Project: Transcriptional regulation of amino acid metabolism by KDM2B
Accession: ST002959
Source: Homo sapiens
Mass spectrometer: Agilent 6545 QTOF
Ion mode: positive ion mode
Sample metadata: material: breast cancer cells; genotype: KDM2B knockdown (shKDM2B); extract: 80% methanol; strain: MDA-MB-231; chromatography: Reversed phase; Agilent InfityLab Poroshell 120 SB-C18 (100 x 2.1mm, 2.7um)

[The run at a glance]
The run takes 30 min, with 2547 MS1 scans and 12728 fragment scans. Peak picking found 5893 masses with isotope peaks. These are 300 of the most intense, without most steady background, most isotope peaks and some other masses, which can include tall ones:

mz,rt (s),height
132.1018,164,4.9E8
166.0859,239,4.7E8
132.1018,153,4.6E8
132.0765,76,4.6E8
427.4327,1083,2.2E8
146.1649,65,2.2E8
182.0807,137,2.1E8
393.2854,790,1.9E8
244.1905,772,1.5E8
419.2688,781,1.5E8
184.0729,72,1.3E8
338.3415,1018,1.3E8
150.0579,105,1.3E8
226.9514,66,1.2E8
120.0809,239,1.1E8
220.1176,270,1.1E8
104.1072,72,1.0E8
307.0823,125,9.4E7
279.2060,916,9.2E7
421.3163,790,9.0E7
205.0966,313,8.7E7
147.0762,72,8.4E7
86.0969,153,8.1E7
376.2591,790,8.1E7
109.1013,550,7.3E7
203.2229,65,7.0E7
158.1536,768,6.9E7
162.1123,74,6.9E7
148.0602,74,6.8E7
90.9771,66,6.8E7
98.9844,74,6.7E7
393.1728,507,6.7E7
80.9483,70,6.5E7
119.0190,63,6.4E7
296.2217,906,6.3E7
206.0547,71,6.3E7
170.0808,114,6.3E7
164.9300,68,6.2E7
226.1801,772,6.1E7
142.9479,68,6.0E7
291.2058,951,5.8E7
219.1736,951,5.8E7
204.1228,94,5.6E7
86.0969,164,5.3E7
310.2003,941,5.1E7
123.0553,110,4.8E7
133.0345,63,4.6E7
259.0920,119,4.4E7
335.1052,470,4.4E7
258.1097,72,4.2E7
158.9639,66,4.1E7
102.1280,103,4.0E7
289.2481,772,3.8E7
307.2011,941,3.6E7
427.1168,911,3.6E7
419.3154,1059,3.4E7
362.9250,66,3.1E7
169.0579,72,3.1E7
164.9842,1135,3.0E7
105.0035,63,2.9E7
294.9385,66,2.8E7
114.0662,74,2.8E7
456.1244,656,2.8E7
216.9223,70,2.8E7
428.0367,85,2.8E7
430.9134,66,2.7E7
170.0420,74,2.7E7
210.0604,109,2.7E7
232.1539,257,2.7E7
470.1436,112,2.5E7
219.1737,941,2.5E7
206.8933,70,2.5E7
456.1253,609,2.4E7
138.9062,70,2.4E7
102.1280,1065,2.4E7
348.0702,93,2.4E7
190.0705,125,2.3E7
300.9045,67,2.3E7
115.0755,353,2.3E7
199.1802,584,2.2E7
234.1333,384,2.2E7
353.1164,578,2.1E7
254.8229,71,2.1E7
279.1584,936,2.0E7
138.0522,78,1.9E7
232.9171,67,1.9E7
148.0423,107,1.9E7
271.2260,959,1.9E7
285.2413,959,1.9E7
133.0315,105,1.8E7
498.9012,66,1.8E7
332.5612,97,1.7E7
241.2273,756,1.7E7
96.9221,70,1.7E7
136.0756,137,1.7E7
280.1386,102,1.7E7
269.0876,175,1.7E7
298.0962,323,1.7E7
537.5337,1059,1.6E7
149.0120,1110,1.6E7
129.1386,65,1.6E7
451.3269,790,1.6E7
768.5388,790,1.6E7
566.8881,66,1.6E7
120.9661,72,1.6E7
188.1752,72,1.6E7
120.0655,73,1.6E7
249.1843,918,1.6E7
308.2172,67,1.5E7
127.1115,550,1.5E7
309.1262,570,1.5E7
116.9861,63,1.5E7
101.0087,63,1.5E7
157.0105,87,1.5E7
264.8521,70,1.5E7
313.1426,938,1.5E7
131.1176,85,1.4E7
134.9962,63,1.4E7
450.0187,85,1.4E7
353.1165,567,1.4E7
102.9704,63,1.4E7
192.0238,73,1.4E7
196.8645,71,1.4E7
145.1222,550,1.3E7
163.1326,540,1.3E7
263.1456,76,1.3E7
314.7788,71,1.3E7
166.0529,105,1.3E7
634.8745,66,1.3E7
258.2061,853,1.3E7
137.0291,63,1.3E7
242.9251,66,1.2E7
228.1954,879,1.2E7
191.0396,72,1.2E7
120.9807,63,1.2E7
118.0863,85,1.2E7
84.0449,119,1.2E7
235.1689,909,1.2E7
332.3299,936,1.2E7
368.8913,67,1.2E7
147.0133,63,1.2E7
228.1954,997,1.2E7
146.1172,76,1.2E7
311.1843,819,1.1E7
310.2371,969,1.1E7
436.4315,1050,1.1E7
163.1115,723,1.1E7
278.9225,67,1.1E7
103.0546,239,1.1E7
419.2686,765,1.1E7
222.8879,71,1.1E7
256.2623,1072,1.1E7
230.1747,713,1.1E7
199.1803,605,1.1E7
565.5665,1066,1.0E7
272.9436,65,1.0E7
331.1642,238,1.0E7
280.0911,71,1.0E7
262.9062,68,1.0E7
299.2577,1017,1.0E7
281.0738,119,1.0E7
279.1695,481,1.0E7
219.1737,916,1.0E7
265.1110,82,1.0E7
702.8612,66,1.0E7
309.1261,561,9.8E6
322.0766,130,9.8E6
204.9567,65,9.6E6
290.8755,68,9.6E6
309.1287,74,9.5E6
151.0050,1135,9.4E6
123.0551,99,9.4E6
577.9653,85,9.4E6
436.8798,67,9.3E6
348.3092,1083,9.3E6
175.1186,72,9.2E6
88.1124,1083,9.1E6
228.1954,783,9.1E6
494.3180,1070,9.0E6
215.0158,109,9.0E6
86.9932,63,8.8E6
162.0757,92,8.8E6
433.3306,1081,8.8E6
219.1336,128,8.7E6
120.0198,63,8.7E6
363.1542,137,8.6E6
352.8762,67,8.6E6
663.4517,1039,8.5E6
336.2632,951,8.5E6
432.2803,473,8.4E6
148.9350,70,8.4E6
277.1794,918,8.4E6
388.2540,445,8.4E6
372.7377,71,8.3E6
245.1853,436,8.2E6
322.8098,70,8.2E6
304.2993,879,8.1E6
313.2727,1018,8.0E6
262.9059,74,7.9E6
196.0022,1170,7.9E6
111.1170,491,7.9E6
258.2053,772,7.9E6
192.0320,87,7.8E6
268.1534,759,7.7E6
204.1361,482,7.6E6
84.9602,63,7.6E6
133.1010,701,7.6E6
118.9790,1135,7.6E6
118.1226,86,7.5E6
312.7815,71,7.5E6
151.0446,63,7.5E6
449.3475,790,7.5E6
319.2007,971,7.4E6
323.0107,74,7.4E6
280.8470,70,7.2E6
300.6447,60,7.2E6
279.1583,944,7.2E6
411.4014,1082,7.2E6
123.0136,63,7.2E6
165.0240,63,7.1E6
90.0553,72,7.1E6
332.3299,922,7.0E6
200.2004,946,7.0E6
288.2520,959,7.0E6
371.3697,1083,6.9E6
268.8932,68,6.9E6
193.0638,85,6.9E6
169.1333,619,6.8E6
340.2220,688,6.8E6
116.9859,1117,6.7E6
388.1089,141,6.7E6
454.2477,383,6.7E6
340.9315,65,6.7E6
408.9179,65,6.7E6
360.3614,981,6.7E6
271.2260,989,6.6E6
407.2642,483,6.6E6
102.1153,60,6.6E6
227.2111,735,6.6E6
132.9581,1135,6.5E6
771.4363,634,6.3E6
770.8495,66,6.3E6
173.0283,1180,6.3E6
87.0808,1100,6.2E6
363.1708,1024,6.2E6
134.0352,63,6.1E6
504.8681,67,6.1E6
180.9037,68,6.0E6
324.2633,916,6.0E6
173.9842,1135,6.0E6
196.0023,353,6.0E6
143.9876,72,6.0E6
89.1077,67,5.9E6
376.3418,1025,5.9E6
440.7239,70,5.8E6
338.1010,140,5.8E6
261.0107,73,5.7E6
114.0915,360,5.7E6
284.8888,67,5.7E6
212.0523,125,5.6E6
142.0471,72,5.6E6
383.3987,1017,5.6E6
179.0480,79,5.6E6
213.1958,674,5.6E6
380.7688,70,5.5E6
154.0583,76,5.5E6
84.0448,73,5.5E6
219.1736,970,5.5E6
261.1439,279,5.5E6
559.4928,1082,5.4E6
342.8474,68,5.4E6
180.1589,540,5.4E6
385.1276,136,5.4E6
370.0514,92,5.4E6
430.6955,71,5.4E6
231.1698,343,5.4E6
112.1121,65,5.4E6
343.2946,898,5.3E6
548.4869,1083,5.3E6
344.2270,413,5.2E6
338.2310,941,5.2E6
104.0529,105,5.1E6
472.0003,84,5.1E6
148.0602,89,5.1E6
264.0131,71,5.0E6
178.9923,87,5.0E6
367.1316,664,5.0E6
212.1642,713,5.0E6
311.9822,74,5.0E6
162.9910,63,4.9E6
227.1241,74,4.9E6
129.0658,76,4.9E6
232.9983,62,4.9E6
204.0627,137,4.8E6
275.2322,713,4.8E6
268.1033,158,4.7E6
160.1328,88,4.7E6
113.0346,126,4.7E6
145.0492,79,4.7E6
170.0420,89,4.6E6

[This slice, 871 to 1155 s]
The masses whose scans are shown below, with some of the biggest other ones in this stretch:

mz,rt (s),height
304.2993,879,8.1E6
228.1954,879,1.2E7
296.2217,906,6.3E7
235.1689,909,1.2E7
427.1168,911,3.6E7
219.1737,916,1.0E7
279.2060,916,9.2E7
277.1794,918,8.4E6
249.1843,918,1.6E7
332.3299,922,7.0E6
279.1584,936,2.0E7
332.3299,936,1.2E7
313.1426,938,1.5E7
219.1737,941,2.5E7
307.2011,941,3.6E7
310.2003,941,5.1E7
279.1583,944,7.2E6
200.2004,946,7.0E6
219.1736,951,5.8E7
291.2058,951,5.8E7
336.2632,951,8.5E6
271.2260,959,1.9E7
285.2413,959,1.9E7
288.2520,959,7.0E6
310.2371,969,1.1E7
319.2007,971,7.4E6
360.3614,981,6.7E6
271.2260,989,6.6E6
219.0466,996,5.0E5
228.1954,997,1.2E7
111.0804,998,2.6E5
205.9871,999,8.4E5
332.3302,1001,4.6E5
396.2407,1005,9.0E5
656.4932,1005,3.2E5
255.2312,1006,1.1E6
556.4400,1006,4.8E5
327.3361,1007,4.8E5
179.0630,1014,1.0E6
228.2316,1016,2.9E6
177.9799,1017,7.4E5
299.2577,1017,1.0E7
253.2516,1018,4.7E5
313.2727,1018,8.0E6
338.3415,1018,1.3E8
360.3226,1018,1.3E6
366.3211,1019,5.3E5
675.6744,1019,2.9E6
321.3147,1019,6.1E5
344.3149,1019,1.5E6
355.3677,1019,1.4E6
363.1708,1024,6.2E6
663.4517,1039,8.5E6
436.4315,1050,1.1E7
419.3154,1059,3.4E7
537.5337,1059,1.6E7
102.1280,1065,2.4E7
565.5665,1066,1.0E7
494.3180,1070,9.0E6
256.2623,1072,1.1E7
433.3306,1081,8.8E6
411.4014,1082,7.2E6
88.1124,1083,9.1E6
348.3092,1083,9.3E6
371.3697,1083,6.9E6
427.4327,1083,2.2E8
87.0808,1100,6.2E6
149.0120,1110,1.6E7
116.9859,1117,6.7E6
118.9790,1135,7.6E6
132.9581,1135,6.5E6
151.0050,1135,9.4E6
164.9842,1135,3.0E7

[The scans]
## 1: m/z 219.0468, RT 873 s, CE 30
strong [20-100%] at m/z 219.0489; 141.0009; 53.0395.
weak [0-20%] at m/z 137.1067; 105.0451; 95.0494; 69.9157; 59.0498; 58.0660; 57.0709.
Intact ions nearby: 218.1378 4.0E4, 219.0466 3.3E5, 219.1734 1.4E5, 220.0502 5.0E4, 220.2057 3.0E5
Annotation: Best structure, with high confidence: Diphenylsulfone, O=S(=O)(c1ccccc1)c1ccccc1 (C12H10O2S, [M+H]+). Confidence 0.90. Class: Benzene and substituted derivatives.
Peak assignments:
219.0489 C12H11O2S+ precursor
141.0009 C6H5O2S+ (*S(=O)(=O)c1ccccc1)
95.0494 C6H7O+ (C6H4OS lost)
53.0395 C4H5+ (C8H6O2S lost)
Chance of each structure for C12H10O2S [M+H]+:
Diphenylsulfone, O=S(=O)(c1ccccc1)c1ccccc1 0.90
other 0.10

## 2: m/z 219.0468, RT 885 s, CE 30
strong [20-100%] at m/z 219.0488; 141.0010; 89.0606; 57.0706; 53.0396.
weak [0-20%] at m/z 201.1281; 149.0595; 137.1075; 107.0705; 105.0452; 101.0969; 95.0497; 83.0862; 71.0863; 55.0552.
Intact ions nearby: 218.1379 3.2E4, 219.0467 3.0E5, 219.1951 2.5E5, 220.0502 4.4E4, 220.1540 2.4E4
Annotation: Likely Diphenylsulfone, O=S(=O)(c1ccccc1)c1ccccc1 (C12H10O2S, [M+H]+). Confidence 0.89. Class: Benzene and substituted derivatives.
Peak assignments:
219.0488 C12H11O2S+ precursor
149.0595 C9H9O2+ (C3H2S lost)
141.0010 C6H5O2S+ (*S(=O)(=O)c1ccccc1)
95.0497 C6H7O+ (C6H4OS lost)
55.0552 C4H7+ (C8H4O2S lost)
53.0396 C4H5+ (C8H6O2S lost)
Chance of each structure for C12H10O2S [M+H]+:
Diphenylsulfone, O=S(=O)(c1ccccc1)c1ccccc1 0.89
other 0.11

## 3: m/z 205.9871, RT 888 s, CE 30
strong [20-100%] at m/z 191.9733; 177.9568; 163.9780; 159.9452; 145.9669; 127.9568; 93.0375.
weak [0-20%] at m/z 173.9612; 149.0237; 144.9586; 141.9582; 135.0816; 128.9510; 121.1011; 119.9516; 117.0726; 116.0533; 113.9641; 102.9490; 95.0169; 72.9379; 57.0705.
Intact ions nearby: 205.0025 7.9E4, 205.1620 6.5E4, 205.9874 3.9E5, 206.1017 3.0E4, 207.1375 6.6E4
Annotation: Likely inorganic or metal-containing ion. Confidence 0.80.

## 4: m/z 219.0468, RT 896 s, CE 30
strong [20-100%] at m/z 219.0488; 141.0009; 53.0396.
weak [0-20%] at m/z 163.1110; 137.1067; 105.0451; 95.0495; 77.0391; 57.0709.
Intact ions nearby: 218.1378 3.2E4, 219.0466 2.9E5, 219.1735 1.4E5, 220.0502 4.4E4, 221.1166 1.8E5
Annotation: Best structure, with high confidence: Diphenylsulfone, O=S(=O)(c1ccccc1)c1ccccc1 (C12H10O2S, [M+H]+). Confidence 0.91. Class: Benzene and substituted derivatives.
Peak assignments:
219.0488 C12H11O2S+ precursor
141.0009 C6H5O2S+ (*S(=O)(=O)c1ccccc1)
95.0495 C6H7O+ (C6H4OS lost)
77.0391 C6H5+ phenyl
53.0396 C4H5+ (C8H6O2S lost)
Chance of each structure for C12H10O2S [M+H]+:
Diphenylsulfone, O=S(=O)(c1ccccc1)c1ccccc1 0.91
other 0.09

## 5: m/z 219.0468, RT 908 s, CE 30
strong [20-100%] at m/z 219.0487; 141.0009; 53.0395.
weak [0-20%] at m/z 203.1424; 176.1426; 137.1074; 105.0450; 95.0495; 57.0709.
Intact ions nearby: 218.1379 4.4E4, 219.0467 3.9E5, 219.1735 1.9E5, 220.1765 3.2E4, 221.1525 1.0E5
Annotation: Best structure, with high confidence: Diphenylsulfone, O=S(=O)(c1ccccc1)c1ccccc1 (C12H10O2S, [M+H]+). Confidence 0.91. Class: Benzene and substituted derivatives.
Peak assignments:
219.0487 C12H11O2S+ precursor
141.0009 C6H5O2S+ (*S(=O)(=O)c1ccccc1)
95.0495 C6H7O+ (C6H4OS lost)
53.0395 C4H5+ (C8H6O2S lost)
Chance of each structure for C12H10O2S [M+H]+:
Diphenylsulfone, O=S(=O)(c1ccccc1)c1ccccc1 0.91
other 0.09

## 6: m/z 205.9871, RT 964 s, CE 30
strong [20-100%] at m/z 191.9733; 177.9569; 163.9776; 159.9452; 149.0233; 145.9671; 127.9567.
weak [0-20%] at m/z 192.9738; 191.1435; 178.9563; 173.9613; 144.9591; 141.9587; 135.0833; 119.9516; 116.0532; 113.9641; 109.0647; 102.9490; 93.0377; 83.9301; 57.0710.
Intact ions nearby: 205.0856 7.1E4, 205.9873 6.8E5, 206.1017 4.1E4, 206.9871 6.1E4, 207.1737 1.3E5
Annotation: Likely inorganic or metal-containing ion. Confidence 0.80.

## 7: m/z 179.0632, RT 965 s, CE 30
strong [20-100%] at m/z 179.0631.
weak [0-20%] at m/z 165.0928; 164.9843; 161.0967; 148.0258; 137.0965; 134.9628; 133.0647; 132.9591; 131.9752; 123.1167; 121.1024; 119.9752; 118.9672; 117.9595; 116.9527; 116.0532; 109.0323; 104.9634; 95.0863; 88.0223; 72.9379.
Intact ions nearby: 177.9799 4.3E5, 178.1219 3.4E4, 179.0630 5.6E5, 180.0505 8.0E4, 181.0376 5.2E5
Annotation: Formula: undetermined. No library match.

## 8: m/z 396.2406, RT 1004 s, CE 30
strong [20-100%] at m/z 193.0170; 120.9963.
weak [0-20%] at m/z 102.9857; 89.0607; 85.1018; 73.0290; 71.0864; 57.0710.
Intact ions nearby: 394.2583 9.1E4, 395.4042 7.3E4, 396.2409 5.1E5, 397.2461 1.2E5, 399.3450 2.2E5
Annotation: C18H38NO6S+; most likely C18H34O6S as [M+NH4]+. No structure assigned. Confidence 0.94. Class: Carboxylic acids and derivatives.
Peak assignments:
193.0170 C6H9O5S+
120.9963 C3H5O3S+
102.9857 C3H3O2S+
89.0607 C4H9O2+
85.1018 C6H13+
73.0290 C3H5O2+
71.0864 C5H11+
57.0710 C4H9+
Chance of each structure for C18H34O6S [M+NH4]+:
CCCCCCCCCCCCOC(=O)CCS(=O)(=O)CCC(=O)O (in silico) 0.17
other 0.83

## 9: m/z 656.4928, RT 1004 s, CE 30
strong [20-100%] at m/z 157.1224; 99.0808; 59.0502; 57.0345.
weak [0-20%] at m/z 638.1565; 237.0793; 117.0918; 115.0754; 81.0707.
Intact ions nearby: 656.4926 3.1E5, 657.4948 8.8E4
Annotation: C33H70NO11+; most likely C33H66O11 as [M+NH4]+. No structure assigned. Confidence 0.96. Class: Organooxygen compounds.
Peak assignments:
157.1224 C9H17O2+
117.0918 C6H13O2+
115.0754 C6H11O2+
99.0808 C6H11O+
81.0707 C6H9+
59.0502 C3H7O+
57.0345 C3H5O+
Chance of each structure for C33H66O11 [M+NH4]+:
C=CCOCC(C)OCC(C)OCC(C)OCC(C)OCC(C)OCC(C)OCC(C)OCC(C)OCC(C)OCC(C)O (in silico) 0.10
C=CCOC(C)COC(C)COC(C)COC(C)COC(C)COC(C)COC(C)COC(C)COC(C)COC(C)CO (in silico) 0.08
CCC(C)(C)C(=O)OCC(C)OCC(C)OCC(C)OCC(C)OCC(C)OCC(C)OCC(C)OCC(C)OCC(C)O 0.03
C=CCOCCCOCCCOCCCOCCCOCCCOCCCOCCCOCCCOCCCOCC(C)O 0.03
other 0.76

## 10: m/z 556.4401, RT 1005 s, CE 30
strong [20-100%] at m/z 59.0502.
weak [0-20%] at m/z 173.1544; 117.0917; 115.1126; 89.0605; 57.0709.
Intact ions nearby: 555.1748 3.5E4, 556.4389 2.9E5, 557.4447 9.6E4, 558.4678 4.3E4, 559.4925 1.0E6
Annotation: C28H62NO9+; most likely C28H58O9 as [M+NH4]+. No structure assigned. Confidence 0.97. Class: Organooxygen compounds.
Peak assignments:
173.1544 C10H21O2+
117.0917 C6H13O2+
115.1126 C7H15O+
89.0605 C4H9O2+
59.0502 C3H7O+
57.0709 C4H9+
Chance of each structure for C28H58O9 [M+NH4]+:
CCCCOCC(C)OCC(C)OCC(C)OCC(C)OCC(C)OCC(C)OCC(C)OCC(C)O 0.49
CCCCOC(C)COC(C)COC(C)COC(C)COC(C)COC(C)COC(C)COC(C)CO 0.08
other 0.43

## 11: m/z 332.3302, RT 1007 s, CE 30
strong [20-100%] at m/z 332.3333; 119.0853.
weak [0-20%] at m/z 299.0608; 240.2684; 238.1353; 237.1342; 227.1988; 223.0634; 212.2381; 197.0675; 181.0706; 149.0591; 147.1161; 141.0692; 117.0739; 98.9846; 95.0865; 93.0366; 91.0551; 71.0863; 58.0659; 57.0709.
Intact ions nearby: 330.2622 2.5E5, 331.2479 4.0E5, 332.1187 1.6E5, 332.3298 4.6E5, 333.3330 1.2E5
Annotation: Ion formula C23H42N+; adduct and structure open. Confidence 0.97.
Peak assignments:
332.3333 C23H42N+ precursor
212.2381 C14H30N+ (C9H12 lost)
119.0853 C9H11+
95.0865 C7H11+
91.0551 C7H7+
71.0863 C5H11+
58.0659 C3H8N+
57.0709 C4H9+
Chance of each structure:
Benzyl-dimethyl-tetradecylammonium, CCCCCCCCCCCCCC[N+](C)(C)Cc1ccccc1 as [M]+ 0.07
(4-ethylphenyl)methyl-dimethyl-(2-methylundecyl)azanium, CCCCCCCCCC(C)C[N+](C)(C)Cc1ccc(CC)cc1 as [M]+ 0.05
3-benzyl-2-methyl-2-pentadecanamine, CCCCCCCCCCCCC(Cc1ccccc1)C(C)(C)N as [M+H]+ 0.04
other 0.84

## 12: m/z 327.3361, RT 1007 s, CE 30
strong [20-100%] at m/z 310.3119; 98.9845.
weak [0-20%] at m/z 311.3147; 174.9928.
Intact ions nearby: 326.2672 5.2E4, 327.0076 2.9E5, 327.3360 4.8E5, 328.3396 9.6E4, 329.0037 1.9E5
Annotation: Ion formula C20H43N2O+; adduct and structure open. May be an in-source fragment. Confidence 0.93.
Peak assignments:
310.3119 C20H40NO+ (NH3 lost)

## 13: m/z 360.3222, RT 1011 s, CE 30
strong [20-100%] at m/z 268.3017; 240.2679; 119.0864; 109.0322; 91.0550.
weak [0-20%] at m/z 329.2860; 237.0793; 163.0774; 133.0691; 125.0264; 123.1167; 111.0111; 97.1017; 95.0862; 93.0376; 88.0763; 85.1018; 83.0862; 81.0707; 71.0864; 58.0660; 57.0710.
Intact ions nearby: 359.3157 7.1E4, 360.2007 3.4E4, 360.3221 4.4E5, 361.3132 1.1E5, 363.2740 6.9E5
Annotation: Tentatively the lipid FA 22:1 amide (C22H43NO, [M+Na]+). Another ion of the same compound would help confirm this. Confidence 0.91.
Peak assignments:
268.3017 C18H38N+ (C4H5NaO lost)
123.1167 C9H15+
119.0864 C9H11+
97.1017 C7H13+
95.0862 C7H11+
91.0550 C7H7+
88.0763 C4H10NO+
85.1018 C6H13+
83.0862 C6H11+
81.0707 C6H9+
71.0864 C5H11+
58.0660 C3H8N+
57.0710 C4H9+

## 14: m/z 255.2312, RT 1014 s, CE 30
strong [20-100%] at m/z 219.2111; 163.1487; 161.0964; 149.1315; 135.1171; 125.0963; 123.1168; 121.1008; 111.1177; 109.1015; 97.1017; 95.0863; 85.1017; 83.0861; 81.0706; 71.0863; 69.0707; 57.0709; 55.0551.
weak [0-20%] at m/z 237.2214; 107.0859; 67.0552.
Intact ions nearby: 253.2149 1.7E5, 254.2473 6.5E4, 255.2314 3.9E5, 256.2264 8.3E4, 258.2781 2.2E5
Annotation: Ion formula C16H31O2+; adduct and structure open. Confidence 1.00. Class: Fatty Acyls.
Peak assignments:
237.2214 C16H29O+ (H2O lost)
219.2111 C16H27+ (2 H2O lost)
135.1171 C10H15+
125.0963 C8H13O+ (C8H18O lost)
123.1168 C9H15+ (C7H16O2 lost)
121.1008 C9H13+
111.1177 C8H15+ (C8H16O2 lost)
109.1015 C8H13+ (C8H18O2 lost)
107.0859 C8H11+
97.1017 C7H13+ (C9H18O2 lost)
95.0863 C7H11+ (C9H20O2 lost)
85.1017 C6H13+ (C10H18O2 lost)
83.0861 C6H11+ (C10H20O2 lost)
81.0706 C6H9+ (C10H22O2 lost)
71.0863 C5H11+ (C11H20O2 lost)
69.0707 C5H9+ (C11H22O2 lost)
67.0552 C5H7+ (C11H24O2 lost)
57.0709 C4H9+ (C12H22O2 lost)
55.0551 C4H7+

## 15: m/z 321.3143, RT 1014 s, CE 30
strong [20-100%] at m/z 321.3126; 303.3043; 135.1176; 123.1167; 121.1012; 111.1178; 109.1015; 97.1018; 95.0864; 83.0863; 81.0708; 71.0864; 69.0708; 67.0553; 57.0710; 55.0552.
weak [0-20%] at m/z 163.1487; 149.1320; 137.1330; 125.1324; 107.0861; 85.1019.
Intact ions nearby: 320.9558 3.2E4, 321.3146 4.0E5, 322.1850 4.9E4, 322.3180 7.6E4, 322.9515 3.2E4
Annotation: By mass alone: 163.1487 C12H19+, 137.1330 C10H17+, 135.1176 C10H15+, 125.1324 C9H17+, 121.1012 C9H13+, 111.1178 C8H15+, 109.1015 C8H13+, 107.0861 C8H11+, 97.1018 C7H13+, 95.0864 C7H11+, 85.1019 C6H13+, 83.0863 C6H11+. Formula: undetermined. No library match.

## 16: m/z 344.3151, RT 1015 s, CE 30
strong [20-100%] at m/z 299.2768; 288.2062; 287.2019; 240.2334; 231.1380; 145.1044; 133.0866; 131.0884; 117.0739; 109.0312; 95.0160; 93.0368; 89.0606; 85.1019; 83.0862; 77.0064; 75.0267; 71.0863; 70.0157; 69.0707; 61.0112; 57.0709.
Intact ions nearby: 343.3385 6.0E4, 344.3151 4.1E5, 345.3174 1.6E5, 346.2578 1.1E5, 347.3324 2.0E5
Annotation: Ion formula C20H42NO3+; adduct and structure open. A better scan would help confirm this. Some main peaks are unassigned, so the spectrum may be mixed.

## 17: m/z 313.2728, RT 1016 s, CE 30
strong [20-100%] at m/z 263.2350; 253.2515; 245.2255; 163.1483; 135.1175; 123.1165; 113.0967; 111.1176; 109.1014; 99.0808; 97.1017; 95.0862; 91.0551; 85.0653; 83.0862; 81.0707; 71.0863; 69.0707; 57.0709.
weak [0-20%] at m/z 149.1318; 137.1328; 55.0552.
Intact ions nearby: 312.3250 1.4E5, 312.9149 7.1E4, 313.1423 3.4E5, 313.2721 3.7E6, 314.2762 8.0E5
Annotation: Ion formula C19H37O3+; adduct and structure open. Confidence 1.00. Class: Fatty Acyls.
Peak assignments:
163.1483 C12H19+
137.1328 C10H17+ (C9H20O3 lost)
135.1175 C10H15+
123.1165 C9H15+ (C10H22O3 lost)
113.0967 C7H13O+
111.1176 C8H15+
109.1014 C8H13+
99.0808 C6H11O+
97.1017 C7H13+
95.0862 C7H11+
91.0551 C7H7+
85.0653 C5H9O+
83.0862 C6H11+
81.0707 C6H9+
71.0863 C5H11+
69.0707 C5H9+
57.0709 C4H9+
55.0552 C4H7+
Chance of each structure for C19H36O3 [M+H]+:
CCCCCCCCC1OC1CCCCCCCC(=O)OC 0.11
other 0.89

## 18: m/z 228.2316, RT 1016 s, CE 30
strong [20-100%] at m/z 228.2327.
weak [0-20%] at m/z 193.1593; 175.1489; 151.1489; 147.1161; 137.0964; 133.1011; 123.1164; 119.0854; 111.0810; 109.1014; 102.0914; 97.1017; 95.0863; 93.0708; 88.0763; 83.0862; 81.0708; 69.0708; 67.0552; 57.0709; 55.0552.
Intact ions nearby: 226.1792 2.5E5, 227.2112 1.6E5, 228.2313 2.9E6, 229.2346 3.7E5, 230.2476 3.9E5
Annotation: C14H30NO+; most likely C14H29NO as [M+H]+. No structure assigned. Confidence 0.95.
Peak assignments:
228.2327 C14H30NO+ precursor
151.1489 C11H19+
123.1164 C9H15+
111.0810 C7H11O+
109.1014 C8H13+
102.0914 C5H12NO+ (C9H18 lost)
97.1017 C7H13+ (C7H17NO lost)
95.0863 C7H11+
93.0708 C7H9+
88.0763 C4H10NO+ (C10H20 lost)
83.0862 C6H11+ (C8H19NO lost)
81.0708 C6H9+
69.0708 C5H9+ (C9H21NO lost)
67.0552 C5H7+
57.0709 C4H9+ (C10H21NO lost)
55.0552 C4H7+ (C10H23NO lost)
Chance of each structure for C14H29NO [M+H]+:
2-aminotetradec-3-en-1-ol, CCCCCCCCCCC=CC(N)CO 0.27
other 0.73

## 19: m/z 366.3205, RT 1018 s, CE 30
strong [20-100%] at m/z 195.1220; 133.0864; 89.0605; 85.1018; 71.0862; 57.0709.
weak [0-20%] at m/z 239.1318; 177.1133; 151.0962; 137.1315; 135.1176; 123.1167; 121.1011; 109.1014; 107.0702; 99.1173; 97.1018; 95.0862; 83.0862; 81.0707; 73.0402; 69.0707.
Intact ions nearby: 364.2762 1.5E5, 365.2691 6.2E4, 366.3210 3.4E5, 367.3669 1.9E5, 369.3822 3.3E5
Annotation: C19H44NO5+; most likely C19H40O5 as [M+NH4]+. No structure assigned. Confidence 0.93. Class: Organooxygen compounds.
Peak assignments:
151.0962 C6H15O4+
135.1176 C10H15+
123.1167 C9H15+
121.1011 C9H13+
109.1014 C8H13+
107.0702 C4H11O3+
99.1173 C7H15+
97.1018 C7H13+
95.0862 C7H11+
85.1018 C6H13+
83.0862 C6H11+
81.0707 C6H9+
71.0862 C5H11+
69.0707 C5H9+
57.0709 C4H9+
Chance of each structure for C19H40O5 [M+NH4]+:
2-[2-[2-(2-undecoxyethoxy)ethoxy]ethoxy]ethanol, CCCCCCCCCCCOCCOCCOCCOCCO 0.50
2-[2-[2-[2-(9-methyldecoxy)ethoxy]ethoxy]ethoxy]ethanol, CC(C)CCCCCCCCOCCOCCOCCOCCO 0.04
other 0.46

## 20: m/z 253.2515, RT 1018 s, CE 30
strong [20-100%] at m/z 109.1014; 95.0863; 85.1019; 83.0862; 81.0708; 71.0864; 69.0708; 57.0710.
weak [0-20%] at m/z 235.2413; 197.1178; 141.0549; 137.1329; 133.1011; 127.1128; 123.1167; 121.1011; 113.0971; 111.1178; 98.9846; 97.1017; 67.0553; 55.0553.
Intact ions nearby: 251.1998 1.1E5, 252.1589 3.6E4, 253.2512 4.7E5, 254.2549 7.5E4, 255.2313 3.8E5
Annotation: Ion formula C17H33O+; adduct and structure open. Confidence 0.98.
Peak assignments:
137.1329 C10H17+ (C7H16O lost)
127.1128 C8H15O+ (C9H18 lost)
123.1167 C9H15+ (C8H18O lost)
121.1011 C9H13+
113.0971 C7H13O+ (C10H20 lost)
111.1178 C8H15+ (C9H18O lost)
109.1014 C8H13+ (C9H20O lost)
97.1017 C7H13+ (C10H20O lost)
95.0863 C7H11+ (C10H22O lost)
85.1019 C6H13+ (C11H20O lost)
83.0862 C6H11+ (C11H22O lost)
81.0708 C6H9+ (C11H24O lost)
71.0864 C5H11+ (C12H22O lost)
69.0708 C5H9+ (C12H24O lost)
67.0553 C5H7+ (C12H26O lost)
57.0710 C4H9+ (C13H24O lost)
55.0553 C4H7+ (C13H26O lost)

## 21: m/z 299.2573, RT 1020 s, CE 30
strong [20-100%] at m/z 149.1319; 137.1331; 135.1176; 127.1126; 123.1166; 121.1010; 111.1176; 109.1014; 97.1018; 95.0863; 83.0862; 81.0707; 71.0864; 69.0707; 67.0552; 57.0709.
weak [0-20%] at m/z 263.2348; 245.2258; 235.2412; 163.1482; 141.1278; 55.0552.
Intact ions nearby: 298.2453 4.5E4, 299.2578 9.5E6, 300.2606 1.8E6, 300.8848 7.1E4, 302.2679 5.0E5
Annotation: Ion formula C18H35O3+; adduct and structure open. Confidence 1.00.
Peak assignments:
163.1482 C12H19+
141.1278 C9H17O+ (C9H18O2 lost)
137.1331 C10H17+ (C8H18O3 lost)
135.1176 C10H15+
127.1126 C8H15O+ (C10H20O2 lost)
123.1166 C9H15+ (C9H20O3 lost)
121.1010 C9H13+
111.1176 C8H15+ (C10H20O3 lost)
109.1014 C8H13+ (C10H22O3 lost)
97.1018 C7H13+
95.0863 C7H11+
83.0862 C6H11+
81.0707 C6H9+
71.0864 C5H11+
69.0707 C5H9+
67.0552 C5H7+
57.0709 C4H9+
55.0552 C4H7+

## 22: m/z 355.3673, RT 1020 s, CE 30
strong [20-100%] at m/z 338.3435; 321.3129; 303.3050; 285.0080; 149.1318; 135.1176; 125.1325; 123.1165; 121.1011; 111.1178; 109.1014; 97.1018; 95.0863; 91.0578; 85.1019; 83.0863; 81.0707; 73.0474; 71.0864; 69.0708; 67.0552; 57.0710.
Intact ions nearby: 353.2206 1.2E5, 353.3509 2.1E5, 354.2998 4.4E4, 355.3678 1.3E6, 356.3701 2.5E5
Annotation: Elutes with scan 13, and together they fit one molecule, C22H43NO, as [M+Na]+ there and [M+NH4]+ here. Tentatively the lipid FA 22:1 amide (C22H43NO, [M+NH4]+). Confidence 0.83.
Peak assignments:
338.3435 C22H44NO+ (NH3 lost)
135.1176 C10H15+
125.1325 C9H17+
123.1165 C9H15+
121.1011 C9H13+
111.1178 C8H15+
109.1014 C8H13+
97.1018 C7H13+
95.0863 C7H11+
85.1019 C6H13+
83.0863 C6H11+
81.0707 C6H9+
71.0864 C5H11+
69.0708 C5H9+
67.0552 C5H7+
57.0710 C4H9+

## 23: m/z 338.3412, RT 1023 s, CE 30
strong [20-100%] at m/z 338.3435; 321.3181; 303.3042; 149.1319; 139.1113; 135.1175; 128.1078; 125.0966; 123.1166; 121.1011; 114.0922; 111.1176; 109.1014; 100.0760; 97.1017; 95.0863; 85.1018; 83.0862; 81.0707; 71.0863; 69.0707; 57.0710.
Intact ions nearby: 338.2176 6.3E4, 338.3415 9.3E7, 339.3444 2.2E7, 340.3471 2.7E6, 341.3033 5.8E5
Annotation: Elutes with scan 13, and together they fit one molecule, C22H43NO, as [M+Na]+ there and [M+H]+ here. The ion is then C22H44NO+.
Peak assignments:
338.3435 C22H44NO+ precursor
139.1113 C9H15O+ (C13H29N lost)
135.1175 C10H15+
128.1078 C7H14NO+
125.0966 C8H13O+
123.1166 C9H15+
121.1011 C9H13+
114.0922 C6H12NO+
111.1176 C8H15+
109.1014 C8H13+
100.0760 C5H10NO+
97.1017 C7H13+
95.0863 C7H11+
85.1018 C6H13+
83.0862 C6H11+
81.0707 C6H9+
71.0863 C5H11+
69.0707 C5H9+
57.0710 C4H9+

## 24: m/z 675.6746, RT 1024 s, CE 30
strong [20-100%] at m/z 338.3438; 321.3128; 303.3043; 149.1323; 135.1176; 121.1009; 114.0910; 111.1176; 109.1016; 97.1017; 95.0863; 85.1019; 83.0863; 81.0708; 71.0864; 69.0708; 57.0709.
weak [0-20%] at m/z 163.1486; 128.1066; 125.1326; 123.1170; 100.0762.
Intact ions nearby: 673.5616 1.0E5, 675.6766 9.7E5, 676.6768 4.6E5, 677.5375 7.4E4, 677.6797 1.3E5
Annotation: This mass peaks at the same time as that of scan 13, and together they fit one molecule, C22H43NO, as [M+Na]+ there and [2M+H]+ here. That would make the ion C44H87N2O2+.
Peak assignments:
338.3438 C22H44NO+
163.1486 C12H19+
149.1323 C11H17+
135.1176 C10H15+
128.1066 C7H14NO+
125.1326 C9H17+
123.1170 C9H15+
121.1009 C9H13+
114.0910 C6H12NO+
111.1176 C8H15+
109.1016 C8H13+
100.0762 C5H10NO+
97.1017 C7H13+
95.0863 C7H11+
85.1019 C6H13+
83.0863 C6H11+
81.0708 C6H9+
71.0864 C5H11+
69.0708 C5H9+
57.0709 C4H9+

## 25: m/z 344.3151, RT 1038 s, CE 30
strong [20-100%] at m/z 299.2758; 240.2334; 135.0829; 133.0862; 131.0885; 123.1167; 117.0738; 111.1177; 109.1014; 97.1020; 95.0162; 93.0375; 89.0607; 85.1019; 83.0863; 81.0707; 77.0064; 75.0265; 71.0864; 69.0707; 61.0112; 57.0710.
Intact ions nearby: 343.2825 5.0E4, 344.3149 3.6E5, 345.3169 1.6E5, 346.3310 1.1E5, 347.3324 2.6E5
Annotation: Ion formula C20H42NO3+; adduct and structure open. A better scan would help confirm this. Confidence 0.91.
Peak assignments:
240.2334 C15H30NO+ (C5H12O2 lost)
123.1167 C9H15+
111.1177 C8H15+
109.1014 C8H13+
97.1020 C7H13+
85.1019 C6H13+
83.0863 C6H11+
81.0707 C6H9+
71.0864 C5H11+
69.0707 C5H9+
57.0710 C4H9+

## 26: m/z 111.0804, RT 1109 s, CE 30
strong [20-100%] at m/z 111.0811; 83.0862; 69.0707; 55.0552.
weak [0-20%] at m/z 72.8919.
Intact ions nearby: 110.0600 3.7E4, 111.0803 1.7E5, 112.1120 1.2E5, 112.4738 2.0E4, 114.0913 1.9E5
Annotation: C7H11O+; most likely C7H10O as [M+H]+. No structure assigned. Confidence 0.82.
Peak assignments:
111.0811 C7H11O+ precursor
83.0862 C6H11+ (CO lost)
69.0707 C5H9+ (C2H2O lost)
55.0552 C4H7+ (C3H4O lost)

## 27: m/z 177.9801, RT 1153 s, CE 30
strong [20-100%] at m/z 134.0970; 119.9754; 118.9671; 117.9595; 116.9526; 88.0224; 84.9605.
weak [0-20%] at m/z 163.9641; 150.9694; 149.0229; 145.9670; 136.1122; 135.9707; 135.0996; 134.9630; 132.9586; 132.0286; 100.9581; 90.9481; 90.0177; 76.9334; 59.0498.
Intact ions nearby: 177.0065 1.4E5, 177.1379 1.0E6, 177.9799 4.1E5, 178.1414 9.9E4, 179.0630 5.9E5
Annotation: Likely inorganic or metal-containing ion. Confidence 0.80.

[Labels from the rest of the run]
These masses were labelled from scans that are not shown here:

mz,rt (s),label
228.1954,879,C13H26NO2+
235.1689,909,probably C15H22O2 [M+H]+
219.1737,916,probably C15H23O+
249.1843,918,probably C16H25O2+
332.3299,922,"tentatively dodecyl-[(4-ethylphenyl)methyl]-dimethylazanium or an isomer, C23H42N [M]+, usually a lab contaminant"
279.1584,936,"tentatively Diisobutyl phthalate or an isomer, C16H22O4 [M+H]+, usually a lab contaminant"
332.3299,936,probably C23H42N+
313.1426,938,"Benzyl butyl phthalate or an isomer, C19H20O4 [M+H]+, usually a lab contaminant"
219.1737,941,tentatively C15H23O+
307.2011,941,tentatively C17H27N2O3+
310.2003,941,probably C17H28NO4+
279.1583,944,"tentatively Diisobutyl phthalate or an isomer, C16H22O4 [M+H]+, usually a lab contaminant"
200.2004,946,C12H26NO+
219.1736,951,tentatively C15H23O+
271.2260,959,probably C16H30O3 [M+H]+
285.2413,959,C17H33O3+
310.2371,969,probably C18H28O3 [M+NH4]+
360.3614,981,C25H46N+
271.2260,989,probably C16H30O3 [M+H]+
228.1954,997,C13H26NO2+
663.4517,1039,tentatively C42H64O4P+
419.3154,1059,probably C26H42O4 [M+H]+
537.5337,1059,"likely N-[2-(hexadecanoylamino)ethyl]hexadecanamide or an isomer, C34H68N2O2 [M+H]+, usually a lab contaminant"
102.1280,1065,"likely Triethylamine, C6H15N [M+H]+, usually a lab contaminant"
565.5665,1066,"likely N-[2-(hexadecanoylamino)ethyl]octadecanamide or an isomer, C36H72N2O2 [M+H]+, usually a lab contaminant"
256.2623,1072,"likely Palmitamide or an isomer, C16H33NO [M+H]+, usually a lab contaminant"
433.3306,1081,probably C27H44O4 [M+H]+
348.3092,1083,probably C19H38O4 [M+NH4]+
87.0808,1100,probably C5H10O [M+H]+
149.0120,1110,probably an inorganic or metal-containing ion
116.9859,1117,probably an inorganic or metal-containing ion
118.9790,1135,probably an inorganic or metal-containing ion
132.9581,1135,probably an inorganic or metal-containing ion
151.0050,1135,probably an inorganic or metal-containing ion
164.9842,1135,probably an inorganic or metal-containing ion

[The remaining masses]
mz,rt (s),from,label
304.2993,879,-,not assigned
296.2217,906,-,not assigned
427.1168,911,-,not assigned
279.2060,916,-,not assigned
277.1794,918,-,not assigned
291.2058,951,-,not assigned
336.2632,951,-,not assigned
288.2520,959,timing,probably [M+NH4]+ of the molecule that gives 271.2260 (C16H30O3)
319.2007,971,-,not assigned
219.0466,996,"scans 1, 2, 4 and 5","Diphenylsulfone, C12H10O2S [M+H]+, usually a lab contaminant"
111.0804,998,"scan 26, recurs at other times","probably C7H10O [M+H]+ (perhaps background, or a peak's tail)"
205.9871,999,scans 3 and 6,probably an inorganic or metal-containing ion
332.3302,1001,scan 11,C23H42N+
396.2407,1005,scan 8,probably C18H34O6S [M+NH4]+
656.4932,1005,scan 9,probably C33H66O11 [M+NH4]+
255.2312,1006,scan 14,C16H31O2+
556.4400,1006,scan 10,probably C28H58O9 [M+NH4]+
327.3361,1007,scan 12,probably C20H43N2O+
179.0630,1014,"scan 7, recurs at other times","not assigned (perhaps background, or a peak's tail)"
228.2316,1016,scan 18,probably C14H29NO [M+H]+
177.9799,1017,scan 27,probably an inorganic or metal-containing ion
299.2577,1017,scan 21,C18H35O3+
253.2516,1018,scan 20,C17H33O+
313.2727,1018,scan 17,C19H37O3+
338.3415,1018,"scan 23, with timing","probably [M+H]+ of the molecule that gives 355.3677 (tentatively FA 22:1 amide), usually a lab contaminant"
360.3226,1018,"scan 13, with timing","probably [M+Na]+ of the molecule that gives 355.3677 (tentatively FA 22:1 amide), usually a lab contaminant"
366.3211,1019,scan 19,probably C19H40O5 [M+NH4]+
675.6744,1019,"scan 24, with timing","probably [2M+H]+ of the molecule that gives 355.3677 (tentatively FA 22:1 amide), usually a lab contaminant"
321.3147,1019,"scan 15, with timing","probably [M+H-NH3]+ of the molecule that gives 355.3677 (tentatively FA 22:1 amide), usually a lab contaminant"
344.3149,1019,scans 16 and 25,probably C20H42NO3+ (the spectrum may be mixed)
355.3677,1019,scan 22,"tentatively FA 22:1 amide, C22H43NO [M+NH4]+, usually a lab contaminant"
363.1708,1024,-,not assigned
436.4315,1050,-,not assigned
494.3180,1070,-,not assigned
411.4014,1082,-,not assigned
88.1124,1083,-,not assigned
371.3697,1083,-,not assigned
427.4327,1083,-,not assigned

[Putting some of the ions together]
- At 959 s, 2 masses probably come from one molecule, C16H30O3: 271.2260 [M+H]+ and 288.2520 [M+NH4]+.
- At 1019 s, 5 masses probably come from one molecule, tentatively FA 22:1 amide (C22H43NO), usually a lab contaminant: 355.3677 [M+NH4]+, 338.3415 [M+H]+, 360.3226 [M+Na]+, 675.6744 [2M+H]+ and 321.3147 [M+H-NH3]+.